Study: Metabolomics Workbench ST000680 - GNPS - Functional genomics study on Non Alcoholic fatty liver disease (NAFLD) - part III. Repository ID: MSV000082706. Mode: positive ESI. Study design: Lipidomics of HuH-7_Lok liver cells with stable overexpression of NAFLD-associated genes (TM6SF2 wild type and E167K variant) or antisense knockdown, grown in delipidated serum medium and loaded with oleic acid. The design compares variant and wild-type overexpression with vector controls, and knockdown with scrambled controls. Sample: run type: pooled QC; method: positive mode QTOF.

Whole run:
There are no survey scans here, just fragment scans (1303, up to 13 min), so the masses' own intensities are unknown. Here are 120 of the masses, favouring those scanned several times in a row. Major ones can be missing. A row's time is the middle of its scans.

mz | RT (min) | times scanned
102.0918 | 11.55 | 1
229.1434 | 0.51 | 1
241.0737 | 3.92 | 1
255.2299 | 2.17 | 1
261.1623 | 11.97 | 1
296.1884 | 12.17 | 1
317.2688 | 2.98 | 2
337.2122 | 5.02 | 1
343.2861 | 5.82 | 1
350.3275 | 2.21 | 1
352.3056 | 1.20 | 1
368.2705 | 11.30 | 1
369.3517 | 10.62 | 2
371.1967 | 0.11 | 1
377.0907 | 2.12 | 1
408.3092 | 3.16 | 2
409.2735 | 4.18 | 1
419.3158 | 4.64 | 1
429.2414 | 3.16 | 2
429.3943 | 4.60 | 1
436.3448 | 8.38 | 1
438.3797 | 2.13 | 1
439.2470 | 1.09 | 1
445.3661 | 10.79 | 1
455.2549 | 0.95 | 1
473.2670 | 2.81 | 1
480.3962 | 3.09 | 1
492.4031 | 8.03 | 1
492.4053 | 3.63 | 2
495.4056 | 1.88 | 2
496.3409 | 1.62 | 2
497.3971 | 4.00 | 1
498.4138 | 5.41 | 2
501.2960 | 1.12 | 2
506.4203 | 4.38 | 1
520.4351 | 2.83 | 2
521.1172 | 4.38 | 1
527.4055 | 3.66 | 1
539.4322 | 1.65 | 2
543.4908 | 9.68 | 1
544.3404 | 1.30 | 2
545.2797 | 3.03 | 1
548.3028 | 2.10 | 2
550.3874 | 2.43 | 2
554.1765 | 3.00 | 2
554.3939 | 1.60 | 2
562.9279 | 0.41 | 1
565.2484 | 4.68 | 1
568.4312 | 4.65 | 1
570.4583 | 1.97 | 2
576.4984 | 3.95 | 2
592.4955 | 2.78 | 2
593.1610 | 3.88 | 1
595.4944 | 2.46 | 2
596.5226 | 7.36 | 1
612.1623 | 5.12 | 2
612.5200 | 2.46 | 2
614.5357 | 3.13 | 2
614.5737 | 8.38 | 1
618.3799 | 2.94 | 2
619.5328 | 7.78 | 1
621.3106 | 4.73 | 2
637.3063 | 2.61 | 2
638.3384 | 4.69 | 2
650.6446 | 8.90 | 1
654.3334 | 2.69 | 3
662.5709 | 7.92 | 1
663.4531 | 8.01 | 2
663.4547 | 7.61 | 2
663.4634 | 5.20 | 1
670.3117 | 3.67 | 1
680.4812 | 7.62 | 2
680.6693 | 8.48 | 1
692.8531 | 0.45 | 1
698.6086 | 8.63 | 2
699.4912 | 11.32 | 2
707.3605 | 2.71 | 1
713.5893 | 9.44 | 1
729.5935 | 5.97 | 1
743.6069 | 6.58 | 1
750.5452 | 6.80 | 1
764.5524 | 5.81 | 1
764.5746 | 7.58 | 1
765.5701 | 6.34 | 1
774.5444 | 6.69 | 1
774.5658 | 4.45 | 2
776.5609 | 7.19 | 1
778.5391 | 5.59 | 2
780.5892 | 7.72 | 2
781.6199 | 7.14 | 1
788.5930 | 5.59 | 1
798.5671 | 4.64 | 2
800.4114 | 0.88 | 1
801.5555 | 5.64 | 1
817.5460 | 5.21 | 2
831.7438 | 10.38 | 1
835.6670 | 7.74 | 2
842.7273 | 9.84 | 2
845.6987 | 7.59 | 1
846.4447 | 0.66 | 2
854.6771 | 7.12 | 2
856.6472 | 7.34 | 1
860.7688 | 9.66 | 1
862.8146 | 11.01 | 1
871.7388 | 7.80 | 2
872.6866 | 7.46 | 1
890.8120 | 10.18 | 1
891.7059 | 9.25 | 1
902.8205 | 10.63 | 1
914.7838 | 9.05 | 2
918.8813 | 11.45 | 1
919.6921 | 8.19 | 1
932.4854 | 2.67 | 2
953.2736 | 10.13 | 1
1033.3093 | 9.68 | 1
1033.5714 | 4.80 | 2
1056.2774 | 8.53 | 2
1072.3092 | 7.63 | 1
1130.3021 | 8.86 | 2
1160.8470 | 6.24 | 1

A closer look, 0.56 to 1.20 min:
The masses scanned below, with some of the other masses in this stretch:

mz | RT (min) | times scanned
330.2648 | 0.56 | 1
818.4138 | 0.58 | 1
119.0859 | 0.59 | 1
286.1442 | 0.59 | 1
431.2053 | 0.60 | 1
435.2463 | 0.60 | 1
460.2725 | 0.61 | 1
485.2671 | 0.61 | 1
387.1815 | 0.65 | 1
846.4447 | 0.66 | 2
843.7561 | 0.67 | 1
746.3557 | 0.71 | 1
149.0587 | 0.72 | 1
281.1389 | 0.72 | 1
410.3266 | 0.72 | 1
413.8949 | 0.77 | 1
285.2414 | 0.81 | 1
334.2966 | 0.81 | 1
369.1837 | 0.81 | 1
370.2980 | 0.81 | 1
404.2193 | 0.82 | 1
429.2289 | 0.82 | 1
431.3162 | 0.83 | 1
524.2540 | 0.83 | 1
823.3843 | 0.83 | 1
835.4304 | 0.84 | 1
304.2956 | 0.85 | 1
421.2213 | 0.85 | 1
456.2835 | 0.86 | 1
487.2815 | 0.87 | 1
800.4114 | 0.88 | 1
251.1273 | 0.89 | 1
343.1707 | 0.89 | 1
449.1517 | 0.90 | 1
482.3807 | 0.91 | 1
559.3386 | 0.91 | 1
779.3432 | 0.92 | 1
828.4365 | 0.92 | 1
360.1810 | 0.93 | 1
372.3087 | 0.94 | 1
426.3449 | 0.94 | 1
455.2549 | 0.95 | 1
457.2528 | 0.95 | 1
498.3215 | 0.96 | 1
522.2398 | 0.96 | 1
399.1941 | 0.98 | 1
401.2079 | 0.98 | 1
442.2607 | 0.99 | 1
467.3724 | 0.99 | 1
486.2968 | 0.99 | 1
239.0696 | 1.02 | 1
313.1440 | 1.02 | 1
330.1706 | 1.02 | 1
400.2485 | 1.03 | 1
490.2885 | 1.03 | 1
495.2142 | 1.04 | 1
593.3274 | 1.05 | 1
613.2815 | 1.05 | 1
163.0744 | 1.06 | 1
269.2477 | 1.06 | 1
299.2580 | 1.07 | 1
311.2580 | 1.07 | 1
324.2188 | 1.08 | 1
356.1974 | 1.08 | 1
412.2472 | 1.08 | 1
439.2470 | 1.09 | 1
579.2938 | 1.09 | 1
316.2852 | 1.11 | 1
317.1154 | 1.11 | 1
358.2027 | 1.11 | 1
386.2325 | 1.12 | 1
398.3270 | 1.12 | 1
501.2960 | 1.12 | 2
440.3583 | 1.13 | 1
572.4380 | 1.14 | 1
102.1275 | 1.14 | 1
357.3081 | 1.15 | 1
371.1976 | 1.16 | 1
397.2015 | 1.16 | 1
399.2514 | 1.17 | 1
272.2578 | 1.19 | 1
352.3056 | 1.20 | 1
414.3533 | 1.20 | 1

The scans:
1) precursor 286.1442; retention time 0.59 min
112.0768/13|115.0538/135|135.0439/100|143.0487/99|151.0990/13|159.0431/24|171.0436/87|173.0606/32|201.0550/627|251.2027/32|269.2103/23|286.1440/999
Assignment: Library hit: Piperine; C17H19NO3; [M+H]+; O=C(C=CC=Cc1ccc2c(c1)OCO2)N1CCCCC1.
Peak assignments:
  m/z 115.0538 C9H7+
  m/z 135.0439 C8H7O2+
  m/z 143.0487 C10H7O+
  m/z 159.0431 C10H7O2+
  m/z 171.0436 C11H7O2+
  m/z 201.0550 C12H9O3+ from *C(=O)C=CC=Cc1ccc2c(c1)OCO2
  m/z 286.1440 C17H20NO3+ (precursor)

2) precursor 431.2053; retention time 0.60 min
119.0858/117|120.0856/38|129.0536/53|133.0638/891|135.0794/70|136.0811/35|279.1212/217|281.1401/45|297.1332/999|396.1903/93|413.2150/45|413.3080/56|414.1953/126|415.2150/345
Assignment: Likely formula C24H30O7 ([M+H]+, ion C24H31O7+). (p = 0.96).
Peak assignments:
  m/z 119.0858 C9H11+
  m/z 129.0536 C6H9O3+
  m/z 133.0638 C9H9O+
  m/z 135.0794 C9H11O+
  m/z 279.1212 C15H19O5+
  m/z 297.1332 C15H21O6+

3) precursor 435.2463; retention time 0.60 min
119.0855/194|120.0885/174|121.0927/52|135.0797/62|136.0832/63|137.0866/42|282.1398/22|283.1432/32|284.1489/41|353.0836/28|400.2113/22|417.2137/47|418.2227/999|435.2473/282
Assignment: Level 4: C24H36FN2O2S+.
Peak assignments:
  m/z 119.0855 C9H11+
  m/z 135.0797 C9H11O+
  m/z 284.1489 C15H23FNOS+
  m/z 418.2227 C24H33FNO2S+ (loss of NH3)
  m/z 435.2473 C24H36FN2O2S+ (precursor)

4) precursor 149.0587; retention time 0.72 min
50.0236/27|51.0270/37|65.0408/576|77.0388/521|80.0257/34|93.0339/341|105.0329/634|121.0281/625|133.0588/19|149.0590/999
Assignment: Precursor loses C2H4 to 121.0281. Low-mass fragments fit 93.0339 C6H5O+, 77.0388 C6H5+.

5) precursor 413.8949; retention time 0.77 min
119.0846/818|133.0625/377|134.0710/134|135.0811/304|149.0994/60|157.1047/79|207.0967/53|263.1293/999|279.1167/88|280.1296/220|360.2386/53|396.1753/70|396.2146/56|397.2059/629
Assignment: Low-mass fragments fit 135.0811 C9H11O+, 134.0710 C7H8N3+, 119.0846 C9H11+.

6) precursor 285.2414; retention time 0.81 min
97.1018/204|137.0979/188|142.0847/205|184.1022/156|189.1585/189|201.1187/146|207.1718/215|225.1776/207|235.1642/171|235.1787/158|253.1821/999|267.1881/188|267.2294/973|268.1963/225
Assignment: Precursor loses H2O to 267.2294. Low-mass fragments fit 97.1018 C7H13+.

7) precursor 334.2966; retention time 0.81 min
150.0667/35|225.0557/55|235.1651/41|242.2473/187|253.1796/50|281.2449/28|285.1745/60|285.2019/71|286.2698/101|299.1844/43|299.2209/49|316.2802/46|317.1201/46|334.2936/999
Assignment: No confident match or formula.

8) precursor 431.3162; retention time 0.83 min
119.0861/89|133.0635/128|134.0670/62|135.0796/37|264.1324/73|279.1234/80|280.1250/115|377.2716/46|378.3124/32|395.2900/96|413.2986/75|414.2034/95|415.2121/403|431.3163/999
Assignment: Best ion formula, uncertain: C27H43O4+. This spectrum alone may not be enough to confirm it.

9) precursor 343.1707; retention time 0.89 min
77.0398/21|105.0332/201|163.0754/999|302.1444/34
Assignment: Candidate ion formulas, none certain: C12H27N2O9+ 0.11.

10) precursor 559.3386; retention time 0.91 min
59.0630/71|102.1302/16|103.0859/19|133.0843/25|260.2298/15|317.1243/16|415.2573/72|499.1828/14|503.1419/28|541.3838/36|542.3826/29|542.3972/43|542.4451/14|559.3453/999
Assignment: Low-mass fragments fit 103.0859 C4H11N2O+.

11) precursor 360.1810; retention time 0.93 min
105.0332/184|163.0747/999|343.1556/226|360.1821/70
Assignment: [M+NH4]+ of C20H22O5; a weak lead is Di(propylene glycol) dibenzoate, CC(COCC(C)OC(=O)c1ccccc1)OC(=O)c1ccccc1 or something close to it. (p = 0.58).
Peak assignments:
  m/z 105.0332 C7H5O+
  m/z 163.0747 C10H11O2+
  m/z 360.1821 C20H26NO5+ (precursor)
Candidates for C20H22O5 [M+NH4]+, with the chance of each:
  Di(propylene glycol) dibenzoate, CC(COCC(C)OC(=O)c1ccccc1)OC(=O)c1ccccc1: 0.40
  3-(3-benzoyloxypropoxy)propyl benzoate, O=C(OCCCOCCCOC(=O)c1ccccc1)c1ccccc1: 0.08
  2-(2-benzoyloxypropoxy)propyl benzoate, CC(COC(=O)c1ccccc1)OCC(C)OC(=O)c1ccccc1: 0.04
  2-(1-benzoyloxypropan-2-yloxy)propyl benzoate, CC(COC(=O)c1ccccc1)OC(C)COC(=O)c1ccccc1: 0.03
  something else: 0.45

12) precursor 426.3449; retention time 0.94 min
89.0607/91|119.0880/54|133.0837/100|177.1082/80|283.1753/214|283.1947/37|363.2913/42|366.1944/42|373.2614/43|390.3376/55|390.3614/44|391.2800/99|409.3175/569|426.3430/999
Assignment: Likely formula C21H44O7 ([M+NH4]+, ion C21H48NO7+). (p = 0.78).
Peak assignments:
  m/z 283.1753 C12H27O7+
  m/z 409.3175 C21H45O7+ (loss of NH3)
  m/z 426.3430 C21H48NO7+ (precursor)
Candidates for C21H44O7 [M+NH4]+, with the chance of each:
  CCCCCCCCCOCCOCCOCCOCCOCCOCCO: 0.52
  something else: 0.48

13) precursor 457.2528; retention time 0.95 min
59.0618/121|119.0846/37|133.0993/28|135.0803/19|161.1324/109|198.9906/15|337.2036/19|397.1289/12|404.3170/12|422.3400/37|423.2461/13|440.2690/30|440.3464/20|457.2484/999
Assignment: Low-mass fragments fit 161.1324 C12H17+, 135.0803 C9H11O+, 119.0846 C9H11+.

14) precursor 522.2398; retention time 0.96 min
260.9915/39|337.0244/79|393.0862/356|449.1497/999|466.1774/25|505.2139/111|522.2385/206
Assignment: Candidate ion formulas, none certain: C32H32N3O4+ 0.79. If C32H32N3O4+: fragments: 505.2139 C32H29N2O4+, 449.1497 C28H21N2O4+, 393.0862 C24H13N2O4+.

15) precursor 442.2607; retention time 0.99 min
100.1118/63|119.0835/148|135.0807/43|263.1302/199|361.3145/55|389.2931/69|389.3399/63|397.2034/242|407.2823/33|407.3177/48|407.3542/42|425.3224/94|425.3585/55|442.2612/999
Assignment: Best ion formula, uncertain: C27H32N5O+.

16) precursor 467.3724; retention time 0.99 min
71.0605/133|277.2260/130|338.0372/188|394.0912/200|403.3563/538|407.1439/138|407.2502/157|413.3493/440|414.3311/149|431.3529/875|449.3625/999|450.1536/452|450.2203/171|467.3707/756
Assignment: Candidate ion formulas, none certain: C28H51O5+ 0.75. If C28H51O5+: assigned product ions: 449.3625 C28H49O4+, 431.3529 C28H47O3+, 403.3563 C27H47O2+. Precursor loses CH2O2 + H2O to 403.3563.

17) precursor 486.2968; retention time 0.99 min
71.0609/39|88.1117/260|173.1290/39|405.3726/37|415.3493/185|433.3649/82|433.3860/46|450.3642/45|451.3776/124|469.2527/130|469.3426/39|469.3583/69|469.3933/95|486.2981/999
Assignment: Best ion formula, uncertain: C27H40N3O5+.

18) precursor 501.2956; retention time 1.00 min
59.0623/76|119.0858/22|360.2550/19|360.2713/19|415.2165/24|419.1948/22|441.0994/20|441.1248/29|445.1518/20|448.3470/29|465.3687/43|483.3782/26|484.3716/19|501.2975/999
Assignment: Low-mass fragments fit 119.0858 C9H11+.

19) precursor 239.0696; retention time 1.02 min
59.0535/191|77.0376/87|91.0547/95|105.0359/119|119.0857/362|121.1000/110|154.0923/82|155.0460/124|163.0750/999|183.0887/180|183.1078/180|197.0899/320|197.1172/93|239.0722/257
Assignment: Low-mass fragments fit 119.0857 C9H11+, 91.0547 C7H7+.

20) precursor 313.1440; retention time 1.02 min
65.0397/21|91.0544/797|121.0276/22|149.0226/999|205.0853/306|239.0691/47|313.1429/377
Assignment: Ion formula C19H21O4+; adduct and structure open. (p = 1.00).
Peak assignments:
  m/z 91.0544 C7H7+
  m/z 149.0226 C8H5O3+
  m/z 205.0853 C12H13O3+
  m/z 239.0691 C15H11O3+ (loss of C4H10O)
  m/z 313.1429 C19H21O4+ (precursor)

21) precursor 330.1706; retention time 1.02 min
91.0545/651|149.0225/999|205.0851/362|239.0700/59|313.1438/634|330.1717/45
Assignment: Ion formula C19H24NO4+; adduct and structure open. (p = 1.00).
Peak assignments:
  m/z 91.0545 C7H7+
  m/z 149.0225 C8H5O3+
  m/z 205.0851 C12H13O3+
  m/z 313.1438 C19H21O4+ (loss of NH3)
  m/z 330.1717 C19H24NO4+ (precursor)

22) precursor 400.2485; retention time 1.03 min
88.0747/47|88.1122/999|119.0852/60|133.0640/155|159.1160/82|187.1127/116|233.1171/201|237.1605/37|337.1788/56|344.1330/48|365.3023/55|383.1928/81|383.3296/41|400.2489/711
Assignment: Candidate ion formulas, none certain: C24H34NO4+ 0.74. If right, neutral C24H33NO4, [M+H]+. If C24H34NO4+: fragment formulas: 337.1788 C22H25O3+, 233.1171 C14H17O3+, 159.1160 C12H15+, 133.0640 C9H9O+, 119.0852 C9H11+, 88.1122 C5H14N+, 88.0747 C4H10NO+.

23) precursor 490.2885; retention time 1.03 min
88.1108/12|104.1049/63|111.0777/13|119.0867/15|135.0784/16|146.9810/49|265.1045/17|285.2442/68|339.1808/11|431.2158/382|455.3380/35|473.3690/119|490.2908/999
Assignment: Tentatively the lipid LPC 14:0 (C22H46NO7P, [M+Na]+). (p = 0.51).
Peak assignments:
  m/z 135.0784 C7H12NaO+
  m/z 146.9810 C2H5NaO4P+
  m/z 285.2442 C20H31N+•
  m/z 431.2158 C19H37NaO7P+ (loss of C3H9N)
  m/z 490.2908 C22H46NNaO7P+ (precursor)

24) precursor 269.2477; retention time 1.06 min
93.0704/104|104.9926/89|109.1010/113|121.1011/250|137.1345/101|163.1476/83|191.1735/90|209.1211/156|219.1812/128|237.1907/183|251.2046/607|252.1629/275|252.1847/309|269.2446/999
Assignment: Low-mass fragments fit 109.1010 C8H13+.

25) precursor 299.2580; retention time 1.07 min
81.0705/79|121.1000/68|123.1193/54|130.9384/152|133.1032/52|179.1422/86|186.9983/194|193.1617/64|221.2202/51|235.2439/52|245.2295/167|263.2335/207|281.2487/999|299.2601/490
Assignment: Ion formula C18H35O3+; adduct and structure open. This scan alone may not settle the call.

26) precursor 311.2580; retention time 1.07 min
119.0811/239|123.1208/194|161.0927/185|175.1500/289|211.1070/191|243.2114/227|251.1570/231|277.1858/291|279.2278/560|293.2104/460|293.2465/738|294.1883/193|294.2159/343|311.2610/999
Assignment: Ion formula C19H35O3+; adduct and structure open.

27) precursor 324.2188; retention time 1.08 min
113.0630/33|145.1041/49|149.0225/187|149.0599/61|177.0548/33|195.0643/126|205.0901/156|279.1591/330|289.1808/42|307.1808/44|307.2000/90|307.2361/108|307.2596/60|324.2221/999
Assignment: Precursor loses H2O + NH3 to 289.1808, C2H7N to 279.1591.

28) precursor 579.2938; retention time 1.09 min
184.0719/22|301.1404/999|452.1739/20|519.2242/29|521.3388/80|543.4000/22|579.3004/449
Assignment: Ion formula C32H44NaO8+; adduct and structure open. This scan alone may not settle the call. (p = 0.96).
Peak assignments:
  m/z 301.1404 C16H22NaO4+

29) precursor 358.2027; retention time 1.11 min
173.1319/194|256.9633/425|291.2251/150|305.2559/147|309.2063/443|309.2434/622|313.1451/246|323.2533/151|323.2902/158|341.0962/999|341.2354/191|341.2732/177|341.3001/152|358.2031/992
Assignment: Best ion formula, uncertain: C21H28NO4+. This spectrum alone may not be enough to confirm it. Some main peaks are unassigned, so the spectrum may be mixed.

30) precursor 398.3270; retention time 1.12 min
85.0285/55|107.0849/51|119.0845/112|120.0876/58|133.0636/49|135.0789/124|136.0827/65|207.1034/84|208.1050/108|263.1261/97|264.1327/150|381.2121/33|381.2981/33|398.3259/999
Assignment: Best ion formula, uncertain: C23H44NO4+.

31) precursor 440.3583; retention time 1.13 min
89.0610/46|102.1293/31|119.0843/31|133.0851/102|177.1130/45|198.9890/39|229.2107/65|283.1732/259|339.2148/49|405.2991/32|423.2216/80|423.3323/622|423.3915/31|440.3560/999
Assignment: [M+NH4]+ of C22H46O7; a weak lead is CCCCCCCCCCOCCOCCOCCOCCOCCOCCO or something close to it. (p = 0.57). Likely class: Organooxygen compounds. This scan alone may not settle the call.
Peak assignments:
  m/z 133.0851 C6H13O3+
  m/z 283.1732 C12H27O7+
  m/z 423.3323 C22H47O7+ (loss of NH3)
  m/z 440.3560 C22H50NO7+ (precursor)

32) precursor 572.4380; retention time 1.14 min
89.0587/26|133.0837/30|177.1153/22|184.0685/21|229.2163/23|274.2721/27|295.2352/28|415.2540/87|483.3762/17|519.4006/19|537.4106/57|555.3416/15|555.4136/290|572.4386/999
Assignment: Ion formula C28H62NO10+; adduct and structure open. This scan alone may not settle the call.

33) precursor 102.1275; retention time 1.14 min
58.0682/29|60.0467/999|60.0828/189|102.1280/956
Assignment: Best ion formula, uncertain: C6H16N+.

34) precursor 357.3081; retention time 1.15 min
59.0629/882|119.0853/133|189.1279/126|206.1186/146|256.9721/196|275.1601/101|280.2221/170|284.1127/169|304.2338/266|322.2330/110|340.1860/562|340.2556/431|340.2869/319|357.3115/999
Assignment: Low-mass fragments fit 119.0853 C9H11+.

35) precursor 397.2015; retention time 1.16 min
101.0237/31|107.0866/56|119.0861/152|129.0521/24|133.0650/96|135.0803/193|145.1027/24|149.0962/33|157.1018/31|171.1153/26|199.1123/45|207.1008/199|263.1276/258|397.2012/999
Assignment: Best ion formula, uncertain: C24H29O5+. (p = 0.58).
Peak assignments:
  m/z 101.0237 C4H5O3+
  m/z 119.0861 C9H11+
  m/z 133.0650 C9H9O+
  m/z 135.0803 C9H11O+
  m/z 149.0962 C10H13O+
  m/z 157.1018 C12H13+
  m/z 199.1123 C14H15O+
  m/z 207.1008 C12H15O3+
  m/z 263.1276 C15H19O4+
  m/z 397.2012 C24H29O5+ (precursor)
Candidates for C24H30O6 [M+H-H2O]+, with the chance of each:
  Dimethyldibenzylidene sorbitol, Cc1ccc(C2OC3COC(c4ccc(C)c(C)c4)OC3C(C(O)CO)O2)cc1C: 0.10
  Cc1cc(C)cc(C2OC3COC(c4cc(C)cc(C)c4)OC3C(C(O)CO)O2)c1: 0.03
  something else: 0.87

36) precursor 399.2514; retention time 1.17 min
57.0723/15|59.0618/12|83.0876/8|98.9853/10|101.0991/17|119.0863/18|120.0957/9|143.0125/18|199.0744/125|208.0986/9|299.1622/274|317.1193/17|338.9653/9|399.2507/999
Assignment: Likely Tri(butoxyethyl)phosphate, CCCCOCCOP(=O)(OCCOCCCC)OCCOCCCC (C18H39O7P, [M+H]+). This scan alone may not settle the call. (p = 0.77).
Peak assignments:
  m/z 119.0863 C9H11+
  m/z 299.1622 C12H28O6P+ from *OP(=O)(OCCOCCCC)OCCOCCCC
  m/z 399.2507 C18H40O7P+ (precursor)
Candidates for C18H39O7P [M+H]+, with the chance of each:
  Tri(butoxyethyl)phosphate, CCCCOCCOP(=O)(OCCOCCCC)OCCOCCCC: 0.77
  something else: 0.23

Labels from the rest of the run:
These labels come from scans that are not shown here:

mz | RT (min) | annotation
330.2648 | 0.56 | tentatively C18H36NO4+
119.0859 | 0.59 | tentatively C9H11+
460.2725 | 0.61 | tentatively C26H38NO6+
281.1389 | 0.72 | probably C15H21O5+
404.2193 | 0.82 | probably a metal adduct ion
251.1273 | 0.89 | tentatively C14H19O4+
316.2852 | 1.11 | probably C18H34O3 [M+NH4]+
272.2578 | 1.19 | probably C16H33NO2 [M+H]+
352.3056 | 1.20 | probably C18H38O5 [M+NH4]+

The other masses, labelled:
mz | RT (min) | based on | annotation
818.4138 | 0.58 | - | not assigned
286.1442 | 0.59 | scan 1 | putatively Piperine, C17H19NO3 [M+H]+
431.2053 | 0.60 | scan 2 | probably C24H30O7 [M+H]+
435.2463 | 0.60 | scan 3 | C24H36FN2O2S+
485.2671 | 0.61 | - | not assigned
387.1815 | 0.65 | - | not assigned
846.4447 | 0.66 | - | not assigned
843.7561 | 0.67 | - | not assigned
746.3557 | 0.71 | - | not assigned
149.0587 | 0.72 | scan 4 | not assigned
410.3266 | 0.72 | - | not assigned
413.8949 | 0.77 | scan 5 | not assigned
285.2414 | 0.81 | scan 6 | not assigned
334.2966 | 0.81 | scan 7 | not assigned
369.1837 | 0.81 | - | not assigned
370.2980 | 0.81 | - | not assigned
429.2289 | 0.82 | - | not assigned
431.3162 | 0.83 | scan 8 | tentatively C27H43O4+
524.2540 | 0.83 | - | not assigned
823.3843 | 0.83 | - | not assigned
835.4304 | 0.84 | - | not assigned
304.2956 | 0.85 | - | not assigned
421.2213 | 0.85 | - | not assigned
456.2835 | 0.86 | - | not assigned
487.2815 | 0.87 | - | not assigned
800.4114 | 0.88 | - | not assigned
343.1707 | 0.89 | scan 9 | not assigned
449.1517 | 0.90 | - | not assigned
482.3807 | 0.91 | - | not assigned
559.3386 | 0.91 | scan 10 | not assigned
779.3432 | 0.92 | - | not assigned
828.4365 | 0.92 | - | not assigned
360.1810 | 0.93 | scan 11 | tentatively Di(propylene glycol) dibenzoate or an isomer, C20H22O5 [M+NH4]+, usually a lab contaminant
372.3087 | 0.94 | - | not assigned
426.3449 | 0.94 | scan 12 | probably C21H44O7 [M+NH4]+
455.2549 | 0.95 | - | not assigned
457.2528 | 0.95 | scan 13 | not assigned
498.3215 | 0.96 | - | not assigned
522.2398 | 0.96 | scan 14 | not assigned
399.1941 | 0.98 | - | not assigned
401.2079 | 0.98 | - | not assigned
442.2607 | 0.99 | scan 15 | tentatively C27H32N5O+
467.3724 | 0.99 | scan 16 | not assigned
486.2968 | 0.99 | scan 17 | tentatively C27H40N3O5+
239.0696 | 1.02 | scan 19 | not assigned
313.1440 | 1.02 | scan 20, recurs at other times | C19H21O4+ (perhaps background, or a peak's tail)
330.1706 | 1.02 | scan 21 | C19H24NO4+
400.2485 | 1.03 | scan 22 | not assigned
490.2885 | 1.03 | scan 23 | tentatively LPC 14:0, C22H46NO7P [M+Na]+
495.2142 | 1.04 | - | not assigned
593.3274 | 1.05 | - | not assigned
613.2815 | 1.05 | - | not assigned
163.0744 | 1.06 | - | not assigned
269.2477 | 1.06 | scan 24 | not assigned
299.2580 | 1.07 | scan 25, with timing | probably [M+H]+ of the molecule that gives 316.2852 (C18H34O3)
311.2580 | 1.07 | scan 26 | probably C19H35O3+
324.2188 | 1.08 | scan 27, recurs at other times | not assigned (perhaps background, or a peak's tail)
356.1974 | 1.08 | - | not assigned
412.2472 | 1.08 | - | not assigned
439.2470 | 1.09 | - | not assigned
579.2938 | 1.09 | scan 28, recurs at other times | probably C32H44NaO8+ (perhaps background, or a peak's tail)
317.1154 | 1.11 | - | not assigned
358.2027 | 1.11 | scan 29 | tentatively C21H28NO4+ (the spectrum may be mixed)
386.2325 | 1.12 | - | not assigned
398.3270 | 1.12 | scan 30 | tentatively C23H44NO4+
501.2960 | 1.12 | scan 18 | not assigned
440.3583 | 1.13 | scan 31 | tentatively CCCCCCCCCCOCCOCCOCCOCCOCCOCCO or an isomer, C22H46O7 [M+NH4]+, usually a lab contaminant
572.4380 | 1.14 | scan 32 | probably C28H62NO10+
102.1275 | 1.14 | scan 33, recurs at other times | tentatively C6H16N+ (perhaps background, or a peak's tail)
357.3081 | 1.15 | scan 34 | not assigned
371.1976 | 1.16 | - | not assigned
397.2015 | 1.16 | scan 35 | tentatively C24H29O5+
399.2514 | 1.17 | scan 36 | likely Tri(butoxyethyl)phosphate, C18H39O7P [M+H]+, usually a lab contaminant
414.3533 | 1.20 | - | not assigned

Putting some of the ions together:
- At 1.11 min, 2 masses probably come from one molecule, C18H34O3: 316.2852 [M+NH4]+ and 299.2580 [M+H]+.